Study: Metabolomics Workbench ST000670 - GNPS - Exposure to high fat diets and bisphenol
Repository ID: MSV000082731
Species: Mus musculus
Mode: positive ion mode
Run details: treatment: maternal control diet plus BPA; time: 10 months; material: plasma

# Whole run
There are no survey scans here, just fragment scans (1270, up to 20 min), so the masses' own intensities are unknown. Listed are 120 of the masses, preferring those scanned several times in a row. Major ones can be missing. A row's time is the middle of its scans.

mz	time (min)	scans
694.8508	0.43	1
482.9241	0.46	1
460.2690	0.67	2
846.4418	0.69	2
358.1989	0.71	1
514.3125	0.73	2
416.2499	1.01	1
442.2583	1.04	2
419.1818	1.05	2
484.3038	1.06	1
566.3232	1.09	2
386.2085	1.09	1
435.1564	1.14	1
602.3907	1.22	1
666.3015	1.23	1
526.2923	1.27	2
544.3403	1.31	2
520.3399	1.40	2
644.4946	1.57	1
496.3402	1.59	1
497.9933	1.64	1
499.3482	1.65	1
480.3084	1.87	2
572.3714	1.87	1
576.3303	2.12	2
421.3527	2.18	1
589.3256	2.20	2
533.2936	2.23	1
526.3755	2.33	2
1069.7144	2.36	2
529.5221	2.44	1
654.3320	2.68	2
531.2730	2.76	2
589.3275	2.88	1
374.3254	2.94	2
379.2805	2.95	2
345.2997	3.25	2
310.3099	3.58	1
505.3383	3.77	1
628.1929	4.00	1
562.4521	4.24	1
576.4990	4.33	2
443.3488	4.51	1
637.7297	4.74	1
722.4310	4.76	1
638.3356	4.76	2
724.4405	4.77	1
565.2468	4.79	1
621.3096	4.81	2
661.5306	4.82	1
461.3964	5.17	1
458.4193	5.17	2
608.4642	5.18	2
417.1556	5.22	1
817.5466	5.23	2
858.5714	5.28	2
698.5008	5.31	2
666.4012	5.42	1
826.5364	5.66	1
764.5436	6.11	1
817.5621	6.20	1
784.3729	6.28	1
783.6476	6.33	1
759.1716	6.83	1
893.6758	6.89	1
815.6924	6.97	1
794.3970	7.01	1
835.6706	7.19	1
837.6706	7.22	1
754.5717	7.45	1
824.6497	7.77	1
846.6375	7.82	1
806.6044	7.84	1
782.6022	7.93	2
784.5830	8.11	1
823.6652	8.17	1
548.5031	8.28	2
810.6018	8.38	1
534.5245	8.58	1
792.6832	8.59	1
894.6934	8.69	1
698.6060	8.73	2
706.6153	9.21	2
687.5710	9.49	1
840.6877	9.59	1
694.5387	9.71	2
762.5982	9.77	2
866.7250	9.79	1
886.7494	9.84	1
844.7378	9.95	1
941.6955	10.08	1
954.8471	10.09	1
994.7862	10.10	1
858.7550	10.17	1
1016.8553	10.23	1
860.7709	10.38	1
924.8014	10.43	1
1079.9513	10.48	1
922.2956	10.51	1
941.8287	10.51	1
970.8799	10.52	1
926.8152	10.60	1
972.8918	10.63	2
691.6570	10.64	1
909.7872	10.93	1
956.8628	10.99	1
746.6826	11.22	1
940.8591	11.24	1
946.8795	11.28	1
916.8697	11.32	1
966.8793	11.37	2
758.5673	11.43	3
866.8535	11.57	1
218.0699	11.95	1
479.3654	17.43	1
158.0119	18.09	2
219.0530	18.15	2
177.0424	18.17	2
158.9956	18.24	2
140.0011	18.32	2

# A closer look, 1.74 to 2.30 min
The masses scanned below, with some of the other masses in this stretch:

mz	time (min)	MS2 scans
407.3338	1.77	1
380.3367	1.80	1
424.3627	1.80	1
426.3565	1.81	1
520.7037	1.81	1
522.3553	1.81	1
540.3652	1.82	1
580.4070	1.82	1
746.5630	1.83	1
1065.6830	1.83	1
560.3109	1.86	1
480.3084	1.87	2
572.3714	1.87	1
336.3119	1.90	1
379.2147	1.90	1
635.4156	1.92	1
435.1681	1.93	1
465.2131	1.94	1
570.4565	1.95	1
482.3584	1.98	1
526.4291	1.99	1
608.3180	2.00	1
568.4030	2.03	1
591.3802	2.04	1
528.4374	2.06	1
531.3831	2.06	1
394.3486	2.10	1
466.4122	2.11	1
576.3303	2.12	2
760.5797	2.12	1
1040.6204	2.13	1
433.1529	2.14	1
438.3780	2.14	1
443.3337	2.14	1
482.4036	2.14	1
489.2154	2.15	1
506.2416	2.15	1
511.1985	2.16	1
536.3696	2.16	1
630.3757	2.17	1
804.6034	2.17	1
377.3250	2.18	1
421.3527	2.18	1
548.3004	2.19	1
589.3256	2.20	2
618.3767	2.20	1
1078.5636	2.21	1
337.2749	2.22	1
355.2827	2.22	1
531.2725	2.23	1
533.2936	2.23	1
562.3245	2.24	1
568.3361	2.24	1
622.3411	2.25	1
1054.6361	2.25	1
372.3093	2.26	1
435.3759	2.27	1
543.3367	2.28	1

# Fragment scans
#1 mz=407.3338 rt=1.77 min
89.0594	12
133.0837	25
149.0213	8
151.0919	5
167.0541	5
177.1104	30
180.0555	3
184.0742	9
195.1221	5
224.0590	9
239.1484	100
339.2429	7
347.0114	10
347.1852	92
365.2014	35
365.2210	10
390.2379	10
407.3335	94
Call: Tentative composition C22H47O6+. A better scan would help confirm this.

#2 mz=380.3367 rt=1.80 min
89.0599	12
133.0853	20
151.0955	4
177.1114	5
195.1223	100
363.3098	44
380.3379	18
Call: [M+NH4]+ of C20H42O5; probably 3,6,9,12-Tetraoxatetracosan-1-ol, CCCCCCCCCCCCOCCOCCOCCOCCO or a near isomer. Confidence 0.79. Class: Organooxygen compounds.
Peak assignments: 195.1223 C8H19O5+ | 363.3098 C20H43O5+ | 380.3379 precursor

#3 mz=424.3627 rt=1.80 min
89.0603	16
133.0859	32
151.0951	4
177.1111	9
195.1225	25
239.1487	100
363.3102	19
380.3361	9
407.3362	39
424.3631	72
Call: [M+NH4]+ of C22H46O6; probably Laureth-5, CCCCCCCCCCCCOCCOCCOCCOCCOCCO or a near isomer. Confidence 0.77. Class: Organooxygen compounds.
Peak assignments: 195.1225 C8H19O5+ | 239.1487 C10H23O6+ | 363.3102 C20H43O5+ | 407.3362 C22H47O6+ | 424.3631 precursor

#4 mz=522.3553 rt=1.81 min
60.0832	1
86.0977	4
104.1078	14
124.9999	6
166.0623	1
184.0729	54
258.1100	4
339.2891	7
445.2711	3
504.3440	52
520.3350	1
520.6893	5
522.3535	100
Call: LPC 18:1, C26H52NO7P, [M+H]+; lysophosphatidylcholine by its class-specific fragments.
Peak assignments: 104.1078 C5H14NO+ | 124.9999 C2H6O4P+ | 184.0729 C5H15NO4P+ | 258.1100 C8H21NO6P+ | 339.2891 C21H39O3+ | 445.2711 C23H42O6P+ | 504.3440 C26H51NO6P+ | 522.3535 precursor

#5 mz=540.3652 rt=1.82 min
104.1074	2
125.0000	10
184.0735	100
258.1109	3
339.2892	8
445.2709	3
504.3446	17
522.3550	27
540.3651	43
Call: Tentatively the lipid LPC 18:0;O (C26H54NO8P, [M+H]+). A better scan would help confirm this. Confidence 0.79.
Peak assignments: 125.0000 C2H6O4P+ | 184.0735 C5H15NO4P+ | 339.2892 C21H39O3+ | 504.3446 C26H51NO6P+ | 522.3550 C26H53NO7P+ | 540.3651 precursor

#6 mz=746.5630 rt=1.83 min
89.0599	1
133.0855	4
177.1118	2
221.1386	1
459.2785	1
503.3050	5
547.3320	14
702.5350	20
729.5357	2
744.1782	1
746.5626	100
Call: Tentative composition C37H80NO13+. This spectrum alone may not be enough to confirm it. Confidence 0.72.
Peak assignments: 89.0599 C4H9O2+ | 133.0855 C6H13O3+ | 177.1118 C8H17O4+ | 221.1386 C10H21O5+ | 503.3050 C22H47O12+ | 547.3320 C24H51O13+ | 729.5357 C37H77O13+ | 746.5626 precursor
Chance of each structure for C37H76O13 [M+NH4]+: CCCCCCCCCCCCCOCCOCCOCCOCCOCCOCCOCCOCCOCCOCCOCCOCCO, p=0.20 | not listed, p=0.80

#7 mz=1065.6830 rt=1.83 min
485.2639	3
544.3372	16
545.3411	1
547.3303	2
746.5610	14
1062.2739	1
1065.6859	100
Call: Appears at about the same time as scan 4, and the two masses fit one molecule, C26H52NO7P, as [M+H]+ there and [2M+Na]+ here. So this ion is probably C52H104N2NaO14P2+.

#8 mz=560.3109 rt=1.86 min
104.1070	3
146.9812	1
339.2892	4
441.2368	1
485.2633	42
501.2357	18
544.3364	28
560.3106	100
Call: Elutes with scan 4, and the two masses fit one molecule, C26H52NO7P, as [M+H]+ there and [M+K]+ here. Likely the lipid LPC 18:1 (C26H52NO7P, [M+K]+). A better scan would help confirm this. Confidence 0.78.
Peak assignments: 104.1070 C5H14NO+ | 339.2892 C21H39O3+ | 501.2357 C23H43KO7P+ | 560.3106 precursor

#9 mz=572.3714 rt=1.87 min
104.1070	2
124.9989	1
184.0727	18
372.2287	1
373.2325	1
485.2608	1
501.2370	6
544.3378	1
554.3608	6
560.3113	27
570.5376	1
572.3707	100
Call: Lipid: LPC 22:4 (C30H54NO7P, [M+H]+).
Peak assignments: 104.1070 C5H14NO+ | 184.0727 C5H15NO4P+ | 554.3608 C30H53NO6P+ | 572.3707 precursor

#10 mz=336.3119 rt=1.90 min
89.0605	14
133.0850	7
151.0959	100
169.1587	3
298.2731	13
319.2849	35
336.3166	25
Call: [M+NH4]+ of C18H38O4; probably Triethylene Glycol Monododecyl Ether, CCCCCCCCCCCCOCCOCCOCCO or a near isomer. Confidence 0.79. Class: Organooxygen compounds.
Peak assignments: 151.0959 C6H15O4+ | 319.2849 C18H39O4+

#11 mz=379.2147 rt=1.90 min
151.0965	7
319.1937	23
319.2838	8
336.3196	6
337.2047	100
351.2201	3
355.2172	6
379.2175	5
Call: Mass differences fit C2H2O to 337.2047, C2H4O2 to 319.1937. No formula scored well. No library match.

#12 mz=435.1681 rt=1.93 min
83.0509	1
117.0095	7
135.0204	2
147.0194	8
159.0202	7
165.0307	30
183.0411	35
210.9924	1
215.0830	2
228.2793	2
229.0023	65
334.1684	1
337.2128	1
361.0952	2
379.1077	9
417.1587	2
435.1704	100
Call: Likely formula C19H32O7P2 ([M+H]+, ion C19H33O7P2+). Confidence 0.81.
Peak assignments: 147.0194 C5H8O3P+ | 159.0202 C6H8O3P+ | 165.0307 C5H10O4P+ | 229.0023 C5H11O6P2+ | 379.1077 C15H25O7P2+ | 435.1704 precursor
Chance of each structure for C19H32O7P2 [M+H]+: CC(C)(C)c1ccc(OP2OCC(CO)(COP(O)O)CO2)c(C(C)(C)C)c1 (in silico), p=0.18 | not listed, p=0.82

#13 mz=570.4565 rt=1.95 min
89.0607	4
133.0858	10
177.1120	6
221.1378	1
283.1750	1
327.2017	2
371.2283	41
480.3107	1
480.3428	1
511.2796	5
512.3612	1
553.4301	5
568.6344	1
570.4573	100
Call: Likely formula C29H60O9 ([M+NH4]+, ion C29H64NO9+). Confidence 0.96.
Peak assignments: 89.0607 C4H9O2+ | 133.0858 C6H13O3+ | 177.1120 C8H17O4+ | 327.2017 C14H31O8+ | 371.2283 C16H35O9+ | 553.4301 C29H61O9+ | 570.4573 precursor
Chance of each structure for C29H60O9 [M+NH4]+: CCCCCCCCCCCC(C)OCCOCCOCCOCCOCCOCCOCCOCCO, p=0.23 | CCCCCCCCCCCCCOCCOCCOCCOCCOCCOCCOCCOCCO, p=0.06 | CCCCCCC(CCCCCC)OCCOCCOCCOCCOCCOCCOCCOCCO (in silico), p=0.03 | not listed, p=0.68

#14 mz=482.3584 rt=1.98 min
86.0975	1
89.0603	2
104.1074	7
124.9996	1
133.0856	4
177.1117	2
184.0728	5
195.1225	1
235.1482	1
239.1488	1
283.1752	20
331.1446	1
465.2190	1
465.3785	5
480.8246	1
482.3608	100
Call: Tentative composition C24H53NO6P+.

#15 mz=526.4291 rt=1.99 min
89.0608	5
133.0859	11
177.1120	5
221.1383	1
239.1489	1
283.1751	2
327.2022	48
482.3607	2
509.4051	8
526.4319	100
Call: Composition C27H60NO8+; not identified further. Confidence 0.96. Class: Organooxygen compounds.
Peak assignments: 283.1751 C12H27O7+ | 327.2022 C14H31O8+ | 509.4051 C27H57O8+ | 526.4319 precursor

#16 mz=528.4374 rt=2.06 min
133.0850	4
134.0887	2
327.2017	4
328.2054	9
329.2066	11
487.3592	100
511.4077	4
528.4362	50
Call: Tentative composition C27H60NO8+. The selected precursor is its M+2 isotope peak.

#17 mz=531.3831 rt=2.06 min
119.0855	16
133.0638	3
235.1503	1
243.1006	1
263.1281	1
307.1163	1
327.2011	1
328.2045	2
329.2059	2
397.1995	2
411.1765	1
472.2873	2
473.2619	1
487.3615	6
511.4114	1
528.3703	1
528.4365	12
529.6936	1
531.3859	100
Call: Tentative composition C27H56NaO8+. Another ion of the same compound would help confirm this.

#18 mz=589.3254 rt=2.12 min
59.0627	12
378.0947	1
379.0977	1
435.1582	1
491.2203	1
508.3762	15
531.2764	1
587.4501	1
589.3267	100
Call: Tentative composition C35H45N2O6+. Another ion of the same compound would help confirm this.

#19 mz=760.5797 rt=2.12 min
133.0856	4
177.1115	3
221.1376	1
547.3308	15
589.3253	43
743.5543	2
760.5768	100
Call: Tentative composition C38H82NO13+.

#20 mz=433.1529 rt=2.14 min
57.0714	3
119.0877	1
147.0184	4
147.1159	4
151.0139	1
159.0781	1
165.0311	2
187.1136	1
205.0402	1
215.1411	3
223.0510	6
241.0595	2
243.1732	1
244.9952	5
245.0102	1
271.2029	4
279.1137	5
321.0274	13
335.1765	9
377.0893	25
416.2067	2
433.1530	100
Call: Mass differences fit C4H8 to 377.0893, H3PO4 to 335.1765. No formula scored well. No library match.

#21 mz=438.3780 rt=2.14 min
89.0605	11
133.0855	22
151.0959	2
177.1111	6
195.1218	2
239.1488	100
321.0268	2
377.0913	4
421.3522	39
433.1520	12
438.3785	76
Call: Likely formula C23H48O6 ([M+NH4]+, ion C23H52NO6+). Confidence 0.98. Class: Organooxygen compounds.
Peak assignments: 239.1488 C10H23O6+ | 421.3522 C23H49O6+ | 438.3785 precursor
Chance of each structure for C23H48O6 [M+NH4]+: 2-[2-[2-[2-(2-tridecoxyethoxy)ethoxy]ethoxy]ethoxy]ethanol, CCCCCCCCCCCCCOCCOCCOCCOCCOCCO, p=0.16 | CCCCCCCCCCCC(C)OCCOCCOCCOCCOCCO (in silico), p=0.06 | not listed, p=0.78

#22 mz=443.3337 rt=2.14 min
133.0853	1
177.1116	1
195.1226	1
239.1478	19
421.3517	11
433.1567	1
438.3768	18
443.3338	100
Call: Comes out with scan 21, and together they fit one molecule, C23H48O6, as [M+NH4]+ there and [M+Na]+ here. The ion is then C23H48NaO6+.

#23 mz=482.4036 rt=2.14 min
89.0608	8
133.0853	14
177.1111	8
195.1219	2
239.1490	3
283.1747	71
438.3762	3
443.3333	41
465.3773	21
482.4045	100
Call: Likely formula C25H52O7 ([M+NH4]+, ion C25H56NO7+). Confidence 0.91. Class: Organooxygen compounds.
Peak assignments: 283.1747 C12H27O7+ | 465.3773 C25H53O7+ | 482.4045 precursor
Chance of each structure for C25H52O7 [M+NH4]+: CCCCCCCCCCCCCOCCOCCOCCOCCOCCOCCO, p=0.22 | CCCCCCCCCCCC(C)OCCOCCOCCOCCOCCOCCO (in silico), p=0.10 | not listed, p=0.68

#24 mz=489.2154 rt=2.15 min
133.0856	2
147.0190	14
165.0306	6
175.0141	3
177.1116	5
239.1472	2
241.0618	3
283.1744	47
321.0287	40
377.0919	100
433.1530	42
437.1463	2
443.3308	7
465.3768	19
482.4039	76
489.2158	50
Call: Tentative composition C23H39O7P2+. Another ion of the same compound would help confirm this. Confidence 0.79.
Peak assignments: 165.0306 C5H10O4P+ | 177.1116 C8H17O4+ | 321.0287 C11H15O7P2+ | 377.0919 C15H23O7P2+ | 433.1530 C19H31O7P2+ | 489.2158 precursor

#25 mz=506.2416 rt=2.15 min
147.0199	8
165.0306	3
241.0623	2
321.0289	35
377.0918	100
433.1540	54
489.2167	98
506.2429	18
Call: Likely formula C23H38O7P2 ([M+NH4]+, ion C23H42NO7P2+). Confidence 0.81.
Peak assignments: 147.0199 C5H8O3P+ | 321.0289 C11H15O7P2+ | 377.0918 C15H23O7P2+ | 433.1540 C19H31O7P2+ | 489.2167 C23H39O7P2+ | 506.2429 precursor
Chance of each structure for C23H38O7P2 [M+NH4]+: CC(C)(C)c1cc(C(C)(C)C)c(OP2OCC3(CO2)COP(=O)(O)OC3)c(C(C)(C)C)c1 (in silico), p=0.18 | not listed, p=0.82

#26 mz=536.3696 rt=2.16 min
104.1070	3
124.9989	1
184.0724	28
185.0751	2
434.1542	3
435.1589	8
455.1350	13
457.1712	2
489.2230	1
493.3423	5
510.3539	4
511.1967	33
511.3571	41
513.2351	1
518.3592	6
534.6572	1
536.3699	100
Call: Fragments are those of a lysophosphatidylcholine. Mass fits LPC 19:1, C27H54NO7P, as [M+H]+.
Peak assignments: 104.1070 C5H14NO+ | 184.0724 C5H15NO4P+ | 510.3539 C25H53NO7P+ | 518.3592 C27H53NO6P+ | 536.3699 precursor

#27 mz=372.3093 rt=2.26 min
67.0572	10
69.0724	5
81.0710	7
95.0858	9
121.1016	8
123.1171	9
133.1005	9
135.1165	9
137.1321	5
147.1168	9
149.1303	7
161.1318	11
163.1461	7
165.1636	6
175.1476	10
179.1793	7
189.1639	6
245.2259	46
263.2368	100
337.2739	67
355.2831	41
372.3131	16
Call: Lipid MG 18:2 (C21H38O4, [M+NH4]+); chains and positions are not fixed. Confidence 0.96.
Peak assignments: 95.0858 C7H11+ | 121.1016 C9H13+ | 123.1171 C9H15+ | 133.1005 C10H13+ | 135.1165 C10H15+ | 137.1321 C10H17+ | 147.1168 C11H15+ | 161.1318 C12H17+ | 165.1636 C12H21+ | 175.1476 C13H19+ | 179.1793 C13H23+ | 189.1639 C14H21+ | 245.2259 C18H29+ | 263.2368 C18H31O+ | 337.2739 C21H37O3+ | 355.2831 C21H39O4+ | 372.3131 precursor

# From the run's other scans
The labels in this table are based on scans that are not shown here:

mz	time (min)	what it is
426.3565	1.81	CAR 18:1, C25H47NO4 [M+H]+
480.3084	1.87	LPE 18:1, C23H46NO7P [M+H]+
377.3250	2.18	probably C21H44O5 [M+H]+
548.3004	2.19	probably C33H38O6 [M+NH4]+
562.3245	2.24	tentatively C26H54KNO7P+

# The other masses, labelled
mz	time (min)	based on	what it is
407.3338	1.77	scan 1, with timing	probably [M+H]+ of the molecule that gives 424.3627 (likely Laureth-5 or an isomer), usually a lab contaminant
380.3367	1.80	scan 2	likely 3,6,9,12-Tetraoxatetracosan-1-ol or an isomer, C20H42O5 [M+NH4]+, usually a lab contaminant
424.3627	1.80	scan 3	likely Laureth-5 or an isomer, C22H46O6 [M+NH4]+, usually a lab contaminant
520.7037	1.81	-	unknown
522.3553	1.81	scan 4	LPC 18:1, C26H52NO7P [M+H]+
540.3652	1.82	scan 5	tentatively LPC 18:0;O, C26H54NO8P [M+H]+
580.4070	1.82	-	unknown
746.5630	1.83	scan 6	tentatively C37H80NO13+
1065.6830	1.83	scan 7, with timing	probably [2M+Na]+ of the molecule that gives 522.3553 (LPC 18:1)
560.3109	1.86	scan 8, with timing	probably [M+K]+ of the molecule that gives 522.3553 (LPC 18:1)
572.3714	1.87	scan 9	LPC 22:4, C30H54NO7P [M+H]+
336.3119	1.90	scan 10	likely Triethylene Glycol Monododecyl Ether or an isomer, C18H38O4 [M+NH4]+, usually a lab contaminant
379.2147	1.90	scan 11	unknown
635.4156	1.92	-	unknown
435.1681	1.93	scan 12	probably C19H32O7P2 [M+H]+
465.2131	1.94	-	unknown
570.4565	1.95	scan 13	probably C29H60O9 [M+NH4]+
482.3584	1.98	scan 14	tentatively C24H53NO6P+
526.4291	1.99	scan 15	C27H60NO8+
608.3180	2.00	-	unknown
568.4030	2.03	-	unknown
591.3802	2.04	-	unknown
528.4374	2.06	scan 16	perhaps an isotope peak of C27H60NO8+
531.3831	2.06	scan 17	tentatively C27H56NaO8+
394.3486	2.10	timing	probably [M+NH4]+ of the molecule that gives 377.3250 (C21H44O5)
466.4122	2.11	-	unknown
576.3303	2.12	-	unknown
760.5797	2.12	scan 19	tentatively C38H82NO13+
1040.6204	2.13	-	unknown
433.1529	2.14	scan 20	unknown
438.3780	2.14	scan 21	probably C23H48O6 [M+NH4]+
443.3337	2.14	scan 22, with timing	probably [M+Na]+ of the molecule that gives 438.3780 (C23H48O6)
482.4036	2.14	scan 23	probably C25H52O7 [M+NH4]+
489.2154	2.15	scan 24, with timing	probably [M+H]+ of the molecule that gives 506.2416 (C23H38O7P2)
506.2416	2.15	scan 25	probably C23H38O7P2 [M+NH4]+
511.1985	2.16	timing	probably [M+Na]+ of the molecule that gives 506.2416 (C23H38O7P2)
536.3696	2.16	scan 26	LPC 19:1, C27H54NO7P [M+H]+
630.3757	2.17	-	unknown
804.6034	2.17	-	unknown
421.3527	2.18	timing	probably [M+H]+ of the molecule that gives 438.3780 (C23H48O6)
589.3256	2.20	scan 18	tentatively C35H45N2O6+
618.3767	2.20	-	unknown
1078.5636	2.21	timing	probably [2M+NH4]+ of the molecule that gives 548.3004 (C33H38O6)
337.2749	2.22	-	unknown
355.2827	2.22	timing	probably [M+H]+ of the molecule that gives 372.3093 (MG 18:2)
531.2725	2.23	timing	probably [M+H]+ of the molecule that gives 548.3004 (C33H38O6)
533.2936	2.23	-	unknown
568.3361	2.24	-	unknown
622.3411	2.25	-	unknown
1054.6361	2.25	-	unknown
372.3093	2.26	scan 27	MG 18:2, C21H38O4 [M+NH4]+
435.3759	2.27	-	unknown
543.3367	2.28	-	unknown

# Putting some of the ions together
- At 1.80 min, 2 masses probably come from one molecule, likely Laureth-5 or an isomer (C22H46O6), usually a lab contaminant: 424.3627 [M+NH4]+ and 407.3338 [M+H]+.
- At 1.81 min, 3 masses probably come from one molecule, LPC 18:1 (C26H52NO7P): 522.3553 [M+H]+, 560.3109 [M+K]+ and 1065.6830 [2M+Na]+.
- At 2.14 min, 3 masses probably come from one molecule, C23H48O6: 438.3780 [M+NH4]+, 421.3527 [M+H]+ and 443.3337 [M+Na]+.
- At 2.15 min, 3 masses probably come from one molecule, C23H38O7P2: 506.2416 [M+NH4]+, 489.2154 [M+H]+ and 511.1985 [M+Na]+.
- At 2.18 min, 2 masses probably come from one molecule, C21H44O5: 377.3250 [M+H]+ and 394.3486 [M+NH4]+.
- At 2.19 min, 3 masses probably come from one molecule, C33H38O6: 548.3004 [M+NH4]+, 531.2725 [M+H]+ and 1078.5636 [2M+NH4]+.
- At 2.26 min, 2 masses probably come from one molecule, MG 18:2 (C21H38O4): 372.3093 [M+NH4]+ and 355.2827 [M+H]+.